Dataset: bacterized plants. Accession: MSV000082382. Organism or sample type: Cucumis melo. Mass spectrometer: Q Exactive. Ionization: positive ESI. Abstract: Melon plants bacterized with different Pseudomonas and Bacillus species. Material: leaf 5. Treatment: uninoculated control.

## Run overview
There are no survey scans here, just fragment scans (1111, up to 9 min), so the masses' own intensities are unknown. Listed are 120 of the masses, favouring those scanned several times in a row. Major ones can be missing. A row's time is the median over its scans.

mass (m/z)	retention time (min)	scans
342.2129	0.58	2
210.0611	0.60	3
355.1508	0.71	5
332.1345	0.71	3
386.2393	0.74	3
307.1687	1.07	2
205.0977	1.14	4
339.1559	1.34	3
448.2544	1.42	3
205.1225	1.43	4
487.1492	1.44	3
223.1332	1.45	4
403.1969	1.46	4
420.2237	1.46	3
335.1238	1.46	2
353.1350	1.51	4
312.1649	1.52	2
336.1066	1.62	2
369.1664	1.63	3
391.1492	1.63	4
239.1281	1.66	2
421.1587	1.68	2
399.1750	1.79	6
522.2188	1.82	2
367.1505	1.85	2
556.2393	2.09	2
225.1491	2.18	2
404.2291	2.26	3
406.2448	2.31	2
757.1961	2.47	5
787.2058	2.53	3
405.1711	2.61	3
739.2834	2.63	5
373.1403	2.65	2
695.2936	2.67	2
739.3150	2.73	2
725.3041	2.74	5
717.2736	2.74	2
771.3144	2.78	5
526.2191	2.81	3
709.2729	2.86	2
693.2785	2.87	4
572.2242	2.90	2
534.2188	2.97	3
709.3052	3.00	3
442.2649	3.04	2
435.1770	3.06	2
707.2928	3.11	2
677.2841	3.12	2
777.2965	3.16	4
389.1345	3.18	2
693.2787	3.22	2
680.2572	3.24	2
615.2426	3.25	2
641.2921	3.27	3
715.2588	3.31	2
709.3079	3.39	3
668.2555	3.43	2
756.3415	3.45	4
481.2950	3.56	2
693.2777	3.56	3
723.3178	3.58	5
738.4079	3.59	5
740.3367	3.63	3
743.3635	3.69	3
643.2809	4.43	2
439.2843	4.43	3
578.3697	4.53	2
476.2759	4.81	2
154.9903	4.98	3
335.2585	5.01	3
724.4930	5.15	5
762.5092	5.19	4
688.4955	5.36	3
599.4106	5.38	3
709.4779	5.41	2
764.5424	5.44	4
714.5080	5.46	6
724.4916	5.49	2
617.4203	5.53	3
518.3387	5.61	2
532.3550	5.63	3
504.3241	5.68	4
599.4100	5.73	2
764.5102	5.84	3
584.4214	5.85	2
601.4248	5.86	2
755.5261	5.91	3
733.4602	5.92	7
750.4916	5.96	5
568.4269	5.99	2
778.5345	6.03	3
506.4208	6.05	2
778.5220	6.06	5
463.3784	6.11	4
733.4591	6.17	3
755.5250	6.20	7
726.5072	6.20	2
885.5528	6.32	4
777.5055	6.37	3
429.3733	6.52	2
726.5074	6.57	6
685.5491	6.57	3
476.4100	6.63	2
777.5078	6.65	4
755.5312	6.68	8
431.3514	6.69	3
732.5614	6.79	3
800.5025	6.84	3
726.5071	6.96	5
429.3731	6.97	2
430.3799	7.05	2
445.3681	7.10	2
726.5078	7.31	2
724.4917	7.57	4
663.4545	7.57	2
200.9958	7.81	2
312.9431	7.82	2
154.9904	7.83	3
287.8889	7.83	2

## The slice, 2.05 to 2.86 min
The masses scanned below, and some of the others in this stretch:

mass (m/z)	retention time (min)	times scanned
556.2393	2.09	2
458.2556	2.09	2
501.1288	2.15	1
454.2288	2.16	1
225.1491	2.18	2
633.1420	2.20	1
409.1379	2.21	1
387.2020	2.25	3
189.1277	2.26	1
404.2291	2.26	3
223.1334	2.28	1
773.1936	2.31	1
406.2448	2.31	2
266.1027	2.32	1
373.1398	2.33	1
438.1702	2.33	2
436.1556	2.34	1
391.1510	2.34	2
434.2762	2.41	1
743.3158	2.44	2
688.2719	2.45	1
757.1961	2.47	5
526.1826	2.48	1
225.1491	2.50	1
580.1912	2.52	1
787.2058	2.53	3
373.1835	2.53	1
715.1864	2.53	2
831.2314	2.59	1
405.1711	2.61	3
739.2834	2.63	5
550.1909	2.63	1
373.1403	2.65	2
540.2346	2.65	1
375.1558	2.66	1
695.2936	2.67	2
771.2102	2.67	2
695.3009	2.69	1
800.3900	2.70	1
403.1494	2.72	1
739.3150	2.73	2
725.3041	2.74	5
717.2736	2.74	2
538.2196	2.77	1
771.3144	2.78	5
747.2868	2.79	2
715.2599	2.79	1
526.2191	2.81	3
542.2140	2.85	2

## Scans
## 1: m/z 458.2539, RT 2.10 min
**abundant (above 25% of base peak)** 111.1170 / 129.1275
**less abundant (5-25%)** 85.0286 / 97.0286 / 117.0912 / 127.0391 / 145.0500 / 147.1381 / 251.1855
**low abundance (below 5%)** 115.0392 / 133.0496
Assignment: Ranked ion formulas (unconfirmed): C26H36NO6+, score 0.89. If C26H36NO6+: fragments: 251.1855 C12H27O5+, 147.1381 C8H19O2+, 145.0500 C6H9O4+, 133.0496 C5H9O4+, 129.1275 C8H17O+, 127.0391 C6H7O3+, 117.0912 C6H13O2+, 115.0392 C5H7O3+, 111.1170 C8H15+, 97.0286 C5H5O2+, 85.0286 C4H5O2+.

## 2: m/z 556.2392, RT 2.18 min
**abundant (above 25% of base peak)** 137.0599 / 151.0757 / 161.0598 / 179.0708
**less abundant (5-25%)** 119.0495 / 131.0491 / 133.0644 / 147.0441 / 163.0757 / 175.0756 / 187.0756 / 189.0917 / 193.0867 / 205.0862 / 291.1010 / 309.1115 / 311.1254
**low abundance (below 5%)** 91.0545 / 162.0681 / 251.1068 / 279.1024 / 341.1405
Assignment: Tentatively COc1cc(C(OC2OC(CO)C(O)C(O)C2O)C(CO)Oc2ccc(C=CCO)cc2OC)ccc1O or a related isomer (C26H34O12, [M+NH4]+). Confidence 0.53.
Peaks:
91.0545 C7H7+
119.0495 C8H7O+
131.0491 C9H7O+
133.0644 C9H9O+
137.0599 C8H9O2+
147.0441 C9H7O2+
151.0757 C9H11O2+
161.0598 C10H9O2+
163.0757 C10H11O2+
175.0756 C11H11O2+
179.0708 C10H11O3+
187.0756 C12H11O2+
189.0917 C12H13O2+
193.0867 C11H13O3+
205.0862 C12H13O3+
251.1068 C17H15O2+
279.1024 C18H15O3+
291.1010 C19H15O3+

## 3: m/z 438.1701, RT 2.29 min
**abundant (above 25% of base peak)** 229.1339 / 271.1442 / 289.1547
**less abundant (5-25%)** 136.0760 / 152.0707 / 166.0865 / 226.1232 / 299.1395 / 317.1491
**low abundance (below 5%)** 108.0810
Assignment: Ranked ion formulas (unconfirmed): C20H28N3O6S+, score 0.73. Top candidate: [M+H]+ of C20H27N3O6S. If C20H28N3O6S+: fragment formulas: 317.1491 C17H21N2O4+, 299.1395 C17H19N2O3+, 289.1547 C16H21N2O3+, 271.1442 C16H19N2O2+, 229.1339 C14H17N2O+, 226.1232 C15H16NO+, 166.0865 C9H12NO2+, 152.0707 C8H10NO2+, 136.0760 C8H10NO+, 108.0810 C7H10N+.

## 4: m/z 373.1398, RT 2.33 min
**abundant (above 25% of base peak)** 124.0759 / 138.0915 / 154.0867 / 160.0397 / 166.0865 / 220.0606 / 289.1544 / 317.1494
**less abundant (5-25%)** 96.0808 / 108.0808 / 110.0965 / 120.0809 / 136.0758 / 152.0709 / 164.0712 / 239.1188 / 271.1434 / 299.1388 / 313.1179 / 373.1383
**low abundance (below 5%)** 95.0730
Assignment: Reads as metal adduct ion. Confidence 0.62.

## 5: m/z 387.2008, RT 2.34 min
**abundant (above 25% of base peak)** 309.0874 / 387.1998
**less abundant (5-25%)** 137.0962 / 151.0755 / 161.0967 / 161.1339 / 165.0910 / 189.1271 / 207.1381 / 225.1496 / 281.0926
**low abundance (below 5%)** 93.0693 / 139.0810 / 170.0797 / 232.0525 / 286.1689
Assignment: Tentative composition C19H31O8+. Confidence 0.51.
Peaks:
93.0693 C7H9+
137.0962 C9H13O+
151.0755 C9H11O2+
161.0967 C11H13O+
165.0910 C10H13O2+
189.1271 C13H17O+ (C6H14O7 lost)
207.1381 C13H19O2+ (C6H12O6 lost)
225.1496 C13H21O3+ (C6H10O5 lost)
387.1998 C19H31O8+ (precursor)

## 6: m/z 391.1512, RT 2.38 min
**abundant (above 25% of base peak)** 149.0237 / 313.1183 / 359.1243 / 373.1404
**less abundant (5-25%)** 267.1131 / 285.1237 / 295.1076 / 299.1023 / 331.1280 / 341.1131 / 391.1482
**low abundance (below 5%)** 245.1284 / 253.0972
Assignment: Ion C19H23N2O7+, likely [M+H]+ of C19H22N2O7; structure open. Confidence 0.86.
Peaks:
149.0237 C8H5O3+
245.1284 C14H17N2O2+ (C5H6O5 lost)
253.0972 C15H13N2O2+ (C4H10O5 lost)
267.1131 C16H15N2O2+ (C3H8O5 lost)
285.1237 C16H17N2O3+ (C3H6O4 lost)
295.1076 C17H15N2O3+
299.1023 C16H15N2O4+ (C3H8O3 lost)
313.1183 C17H17N2O4+ (C2H6O3 lost)
331.1280 C17H19N2O5+ (C2H4O2 lost)
341.1131 C18H17N2O5+
359.1243 C18H19N2O6+ (CH4O lost)
373.1404 C19H21N2O6+ (H2O lost)
391.1482 C19H23N2O7+ (precursor)
Chance of each structure for C19H22N2O7 [M+H]+:
Cc1c(C=O)[nH]c(Cc2[nH]c(C(=O)O)c(C)c2CCC(=O)O)c1CCC(=O)O 0.16
none of these 0.84

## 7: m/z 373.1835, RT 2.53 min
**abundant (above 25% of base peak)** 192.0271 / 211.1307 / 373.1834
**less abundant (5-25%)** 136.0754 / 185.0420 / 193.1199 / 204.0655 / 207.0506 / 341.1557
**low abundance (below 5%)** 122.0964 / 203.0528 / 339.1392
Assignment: Tentative composition C16H30NaO8+. Confidence 0.51.
Peaks:
185.0420 C6H10NaO5+ (C10H20O3 lost)
193.1199 C10H18NaO2+ (C6H12O6 lost)
203.0528 C6H12NaO6+ (C10H18O2 lost)
207.0506 C7H11O7+ (C9H19NaO lost)
211.1307 C10H20NaO3+ (C6H10O5 lost)
373.1834 C16H30NaO8+ (precursor)

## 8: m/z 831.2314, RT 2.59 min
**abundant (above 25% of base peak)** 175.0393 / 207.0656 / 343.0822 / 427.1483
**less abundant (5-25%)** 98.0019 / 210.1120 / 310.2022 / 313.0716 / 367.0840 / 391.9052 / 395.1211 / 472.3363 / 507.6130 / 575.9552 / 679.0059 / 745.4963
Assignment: Tentative composition C39H43O20+. A better scan would help confirm this. Confidence 0.67.
Peaks:
175.0393 C10H7O3+
207.0656 C11H11O4+
313.0716 C17H13O6+
343.0822 C18H15O7+
427.1483 C34H19+
Chance of each structure for C39H42O20 [M+H]+:
7-O-(6-sinapoylglucosyl)isoscoparin, COc1cc(-c2cc(=O)c3c(O)c(C4OC(CO)C(O)C(O)C4O)c(OC4OC(COC(=O)C=Cc5cc(OC)c(O)c(OC)c5)C(O)C(O)C4O)cc3o2)ccc1O 0.14
COc1cc(-c2cc(=O)c3c(O)c(C4OC(CO)C(O)C(O)C4OC4OC(COC(=O)C=Cc5cc(OC)c(O)c(OC)c5)C(O)C(O)C4O)c(O)cc3o2)ccc1O (in silico) 0.07
none of these 0.79

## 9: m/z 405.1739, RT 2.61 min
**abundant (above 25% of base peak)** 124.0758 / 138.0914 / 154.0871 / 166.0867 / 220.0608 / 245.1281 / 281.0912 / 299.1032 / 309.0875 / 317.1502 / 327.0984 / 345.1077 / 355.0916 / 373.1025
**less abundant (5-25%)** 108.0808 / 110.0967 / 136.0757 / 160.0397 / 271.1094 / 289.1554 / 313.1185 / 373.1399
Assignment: Small ions: 166.0867 C9H12NO2+, 138.0914 C8H12NO+, 136.0757 C8H10NO+, 124.0758 C7H10NO+, 110.0967 C7H12N+, 108.0808 C7H10N+.

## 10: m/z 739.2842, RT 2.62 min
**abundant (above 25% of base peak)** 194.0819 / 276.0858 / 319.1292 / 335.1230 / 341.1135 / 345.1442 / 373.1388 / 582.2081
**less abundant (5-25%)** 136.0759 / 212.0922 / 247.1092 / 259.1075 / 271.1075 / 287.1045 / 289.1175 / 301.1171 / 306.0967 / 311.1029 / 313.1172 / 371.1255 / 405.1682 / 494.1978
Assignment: Small ions: 136.0759 C8H10NO+. Ranked ion formulas (unconfirmed): C39H44N2NaO11+, score 0.11.

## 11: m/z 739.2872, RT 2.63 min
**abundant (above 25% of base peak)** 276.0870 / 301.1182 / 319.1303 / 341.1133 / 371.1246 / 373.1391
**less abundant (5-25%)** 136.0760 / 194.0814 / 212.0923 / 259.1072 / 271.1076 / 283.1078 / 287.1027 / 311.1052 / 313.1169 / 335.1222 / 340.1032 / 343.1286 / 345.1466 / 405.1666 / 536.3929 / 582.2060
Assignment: Small ions: 136.0760 C8H10NO+.

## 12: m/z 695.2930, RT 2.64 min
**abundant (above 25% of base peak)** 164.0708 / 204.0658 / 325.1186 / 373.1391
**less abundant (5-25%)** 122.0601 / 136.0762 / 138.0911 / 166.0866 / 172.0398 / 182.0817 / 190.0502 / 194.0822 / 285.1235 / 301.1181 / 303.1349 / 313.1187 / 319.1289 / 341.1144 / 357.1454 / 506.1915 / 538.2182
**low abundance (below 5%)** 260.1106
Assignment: Ion C35H43N4O11+, likely [M+H]+ of C35H42N4O11; structure open. Confidence 0.87.
Peaks:
122.0601 C7H8NO+
136.0762 C8H10NO+
138.0911 C8H12NO+
164.0708 C9H10NO2+
166.0866 C9H12NO2+
172.0398 C10H6NO2+
182.0817 C9H12NO3+
190.0502 C10H8NO3+
194.0822 C10H12NO3+
204.0658 C11H10NO3+
285.1235 C16H17N2O3+
301.1181 C16H17N2O4+
303.1349 C16H19N2O4+
313.1187 C17H17N2O4+
319.1289 C16H19N2O5+
325.1186 C18H17N2O4+
341.1144 C18H17N2O5+
357.1454 C19H21N2O5+
373.1391 C19H21N2O6+
506.1915 C27H28N3O7+ (C8H15NO4 lost)
538.2182 C28H32N3O8+ (C7H11NO3 lost)

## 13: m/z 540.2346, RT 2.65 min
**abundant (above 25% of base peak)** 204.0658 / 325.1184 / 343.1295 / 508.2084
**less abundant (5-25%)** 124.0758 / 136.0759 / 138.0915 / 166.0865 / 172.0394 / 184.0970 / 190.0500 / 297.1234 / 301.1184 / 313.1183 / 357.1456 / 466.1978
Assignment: Tentative composition C28H34N3O8+. Confidence 0.66.
Peaks:
124.0758 C7H10NO+
136.0759 C8H10NO+
138.0915 C8H12NO+
166.0865 C9H12NO2+
172.0394 C10H6NO2+
184.0970 C9H14NO3+
190.0500 C10H8NO3+
204.0658 C11H10NO3+
297.1234 C17H17N2O3+
301.1184 C16H17N2O4+
313.1183 C17H17N2O4+
325.1184 C18H17N2O4+
343.1295 C18H19N2O5+ (C10H15NO3 lost)
357.1456 C19H21N2O5+ (C9H13NO3 lost)
466.1978 C25H28N3O6+ (C3H6O2 lost)
508.2084 C27H30N3O7+ (CH4O lost)

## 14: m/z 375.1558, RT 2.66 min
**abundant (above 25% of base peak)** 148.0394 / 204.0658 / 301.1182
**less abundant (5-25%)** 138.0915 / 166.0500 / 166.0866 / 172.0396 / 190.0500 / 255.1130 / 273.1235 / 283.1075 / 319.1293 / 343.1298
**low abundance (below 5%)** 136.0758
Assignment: Ion C19H23N2O6+, likely [M+H]+ of C19H22N2O6; structure open. Confidence 0.86.
Peaks:
136.0758 C8H10NO+
138.0915 C8H12NO+
148.0394 C8H6NO2+
166.0500 C8H8NO3+
166.0866 C9H12NO2+
172.0396 C10H6NO2+
190.0500 C10H8NO3+ (C9H15NO3 lost)
204.0658 C11H10NO3+ (C8H13NO3 lost)
255.1130 C15H15N2O2+ (C4H8O4 lost)
273.1235 C15H17N2O3+ (C4H6O3 lost)
283.1075 C16H15N2O3+ (C3H8O3 lost)
301.1182 C16H17N2O4+ (C3H6O2 lost)
319.1293 C16H19N2O5+ (C3H4O lost)
343.1298 C18H19N2O5+ (CH4O lost)

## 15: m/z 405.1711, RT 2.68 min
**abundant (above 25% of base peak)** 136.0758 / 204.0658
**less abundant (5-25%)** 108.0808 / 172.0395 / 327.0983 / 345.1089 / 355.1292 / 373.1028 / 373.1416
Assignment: Small ions: 136.0758 C8H10NO+, 108.0808 C7H10N+.

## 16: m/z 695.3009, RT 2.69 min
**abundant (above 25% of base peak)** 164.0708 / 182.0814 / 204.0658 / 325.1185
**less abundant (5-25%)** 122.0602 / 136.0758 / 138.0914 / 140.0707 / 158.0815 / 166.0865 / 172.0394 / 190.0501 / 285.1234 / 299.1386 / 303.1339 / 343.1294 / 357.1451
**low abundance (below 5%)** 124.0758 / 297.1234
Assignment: Small ions: 158.0815 C7H12NO3+, 140.0707 C7H10NO2+, 138.0914 C8H12NO+, 136.0758 C8H10NO+, 122.0602 C7H8NO+. Ranked ion formulas (unconfirmed): C28H47N4O16+, score 0.25.

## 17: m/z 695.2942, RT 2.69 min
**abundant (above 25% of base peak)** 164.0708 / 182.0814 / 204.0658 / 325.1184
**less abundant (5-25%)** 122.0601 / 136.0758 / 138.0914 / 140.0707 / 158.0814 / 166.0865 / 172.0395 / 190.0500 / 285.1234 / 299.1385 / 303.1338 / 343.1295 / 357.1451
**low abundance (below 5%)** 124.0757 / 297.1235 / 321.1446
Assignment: Ion C35H43N4O11+, likely [M+H]+ of C35H42N4O11; structure open. Confidence 0.87.
Peaks:
122.0601 C7H8NO+
124.0757 C7H10NO+
136.0758 C8H10NO+
138.0914 C8H12NO+
140.0707 C7H10NO2+
158.0814 C7H12NO3+
164.0708 C9H10NO2+
166.0865 C9H12NO2+
172.0395 C10H6NO2+
182.0814 C9H12NO3+
190.0500 C10H8NO3+
204.0658 C11H10NO3+
285.1234 C16H17N2O3+
297.1235 C17H17N2O3+
299.1385 C17H19N2O3+
303.1338 C16H19N2O4+
321.1446 C16H21N2O5+
325.1184 C18H17N2O4+
343.1295 C18H19N2O5+
357.1451 C19H21N2O5+

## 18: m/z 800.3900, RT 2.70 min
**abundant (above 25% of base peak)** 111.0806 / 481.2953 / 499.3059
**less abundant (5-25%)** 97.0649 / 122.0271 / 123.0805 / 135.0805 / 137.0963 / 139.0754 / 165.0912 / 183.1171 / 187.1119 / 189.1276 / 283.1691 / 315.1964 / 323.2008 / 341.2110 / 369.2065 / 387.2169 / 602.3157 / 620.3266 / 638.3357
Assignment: Ion C39H62NO14S+, likely [M+H]+ of C39H61NO14S; structure open. Confidence 0.76. Class: Steroids and steroid derivatives.
Peaks:
97.0649 C6H9O+
111.0806 C7H11O+
122.0271 C3H8NO2S+
123.0805 C8H11O+
135.0805 C9H11O+
137.0963 C9H13O+
139.0754 C8H11O2+
165.0912 C10H13O2+
183.1171 C14H15+
187.1119 C13H15O+
189.1276 C13H17O+
283.1691 C19H23O2+
315.1964 C20H27O3+
323.2008 C22H27O2+
341.2110 C22H29O3+
369.2065 C23H29O4+
387.2169 C23H31O5+
481.2953 C30H41O5+
499.3059 C30H43O6+
620.3266 C33H50NO8S+ (C6H12O6 lost)
638.3357 C33H52NO9S+ (C6H10O5 lost)
Chance of each structure for C39H61NO14S [M+H]+:
CC1(C)C(=O)C(OC2OC(CO)C(O)C(O)C2O)CC2C1=CCC1C2(C)C(=O)CC2(C)C(C(C)(O)C(=O)CC(SCC(N)C(=O)O)C(C)(C)O)C(O)CC12C (in silico) 0.14
none of these 0.86

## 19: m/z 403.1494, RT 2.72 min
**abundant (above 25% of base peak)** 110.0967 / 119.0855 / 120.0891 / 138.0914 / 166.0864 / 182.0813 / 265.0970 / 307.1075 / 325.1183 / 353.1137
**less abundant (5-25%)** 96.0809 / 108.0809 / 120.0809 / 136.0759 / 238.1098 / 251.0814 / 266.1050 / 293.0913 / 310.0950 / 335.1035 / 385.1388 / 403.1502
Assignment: Tentative composition C20H23N2O7+. A better scan would help confirm this. Confidence 0.62.
Peaks:
96.0809 C6H10N+
108.0809 C7H10N+
110.0967 C7H12N+
119.0855 C9H11+
120.0809 C8H10N+
136.0759 C8H10NO+
138.0914 C8H12NO+
166.0864 C9H12NO2+
182.0813 C9H12NO3+
238.1098 C15H14N2O+•
251.0814 C15H11N2O2+ (C5H12O5 lost)
265.0970 C16H13N2O2+ (C4H10O5 lost)
266.1050 C16H14N2O2+•
293.0913 C17H13N2O3+
307.1075 C18H15N2O3+
325.1183 C18H17N2O4+ (C2H6O3 lost)
335.1035 C19H15N2O4+
353.1137 C19H17N2O5+
385.1388 C20H21N2O6+ (H2O lost)
403.1502 C20H23N2O7+ (precursor)

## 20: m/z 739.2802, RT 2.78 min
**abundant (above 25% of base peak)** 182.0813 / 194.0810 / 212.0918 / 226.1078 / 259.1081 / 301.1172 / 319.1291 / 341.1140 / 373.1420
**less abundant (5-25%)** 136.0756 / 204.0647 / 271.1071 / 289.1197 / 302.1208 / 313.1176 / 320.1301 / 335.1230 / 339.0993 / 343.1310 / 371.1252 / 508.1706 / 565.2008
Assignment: Small ions: 136.0756 C8H10NO+.

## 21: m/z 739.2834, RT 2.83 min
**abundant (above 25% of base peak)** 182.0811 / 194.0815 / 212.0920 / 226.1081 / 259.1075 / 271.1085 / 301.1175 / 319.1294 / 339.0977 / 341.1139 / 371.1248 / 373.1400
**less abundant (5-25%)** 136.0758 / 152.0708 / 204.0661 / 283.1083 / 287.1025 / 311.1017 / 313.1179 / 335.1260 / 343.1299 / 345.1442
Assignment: Small ions: 152.0708 C8H10NO2+, 136.0758 C8H10NO+.

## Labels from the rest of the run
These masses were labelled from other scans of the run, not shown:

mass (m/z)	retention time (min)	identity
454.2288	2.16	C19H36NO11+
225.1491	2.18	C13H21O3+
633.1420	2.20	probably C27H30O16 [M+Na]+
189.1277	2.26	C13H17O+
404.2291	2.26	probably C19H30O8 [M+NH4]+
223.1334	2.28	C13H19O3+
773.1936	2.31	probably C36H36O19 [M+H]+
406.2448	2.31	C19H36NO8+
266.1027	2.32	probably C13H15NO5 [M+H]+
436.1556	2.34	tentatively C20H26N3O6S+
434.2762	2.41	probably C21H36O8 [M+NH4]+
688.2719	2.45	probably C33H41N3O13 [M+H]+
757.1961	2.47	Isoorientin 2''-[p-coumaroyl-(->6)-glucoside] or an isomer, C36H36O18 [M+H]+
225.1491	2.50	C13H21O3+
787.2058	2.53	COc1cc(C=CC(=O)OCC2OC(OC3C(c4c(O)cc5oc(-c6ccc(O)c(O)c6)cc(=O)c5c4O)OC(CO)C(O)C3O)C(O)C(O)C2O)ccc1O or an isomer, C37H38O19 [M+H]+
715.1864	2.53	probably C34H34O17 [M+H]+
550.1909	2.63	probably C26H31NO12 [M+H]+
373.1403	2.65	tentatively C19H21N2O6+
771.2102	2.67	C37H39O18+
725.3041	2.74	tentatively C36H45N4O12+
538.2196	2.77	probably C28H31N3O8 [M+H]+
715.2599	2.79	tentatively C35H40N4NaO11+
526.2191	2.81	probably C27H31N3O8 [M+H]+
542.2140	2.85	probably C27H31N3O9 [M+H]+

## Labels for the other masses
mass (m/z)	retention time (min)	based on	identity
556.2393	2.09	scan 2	tentatively COc1cc(C(OC2OC(CO)C(O)C(O)C2O)C(CO)Oc2ccc(C=CCO)cc2OC)ccc1O or an isomer, C26H34O12 [M+NH4]+
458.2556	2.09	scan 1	unknown
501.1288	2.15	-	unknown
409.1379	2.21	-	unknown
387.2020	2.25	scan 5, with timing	probably [M+H]+ of the molecule that gives 404.2291 (C19H30O8)
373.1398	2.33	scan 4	probably a metal adduct ion
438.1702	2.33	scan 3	unknown
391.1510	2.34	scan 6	probably C19H22N2O7 [M+H]+
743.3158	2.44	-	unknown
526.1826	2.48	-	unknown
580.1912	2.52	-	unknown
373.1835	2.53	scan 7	tentatively C16H30NaO8+
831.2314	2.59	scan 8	tentatively C39H43O20+
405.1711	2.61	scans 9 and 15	unknown
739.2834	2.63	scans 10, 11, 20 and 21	unknown
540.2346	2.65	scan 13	tentatively C28H34N3O8+
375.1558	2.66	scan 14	probably C19H22N2O6 [M+H]+
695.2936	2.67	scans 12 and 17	probably C35H42N4O11 [M+H]+
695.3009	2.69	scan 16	unknown
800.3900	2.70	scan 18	probably C39H61NO14S [M+H]+
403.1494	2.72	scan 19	tentatively C20H23N2O7+
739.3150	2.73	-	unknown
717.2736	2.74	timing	probably [M+Na]+ of the molecule that gives 695.2936 (C35H42N4O11)
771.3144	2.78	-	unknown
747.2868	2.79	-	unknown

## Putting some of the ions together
- At 2.26 min, 2 masses probably come from one molecule, C19H30O8: 404.2291 [M+NH4]+ and 387.2020 [M+H]+.
- At 2.67 min, 2 masses probably come from one molecule, C35H42N4O11: 695.2936 [M+H]+ and 717.2736 [M+Na]+.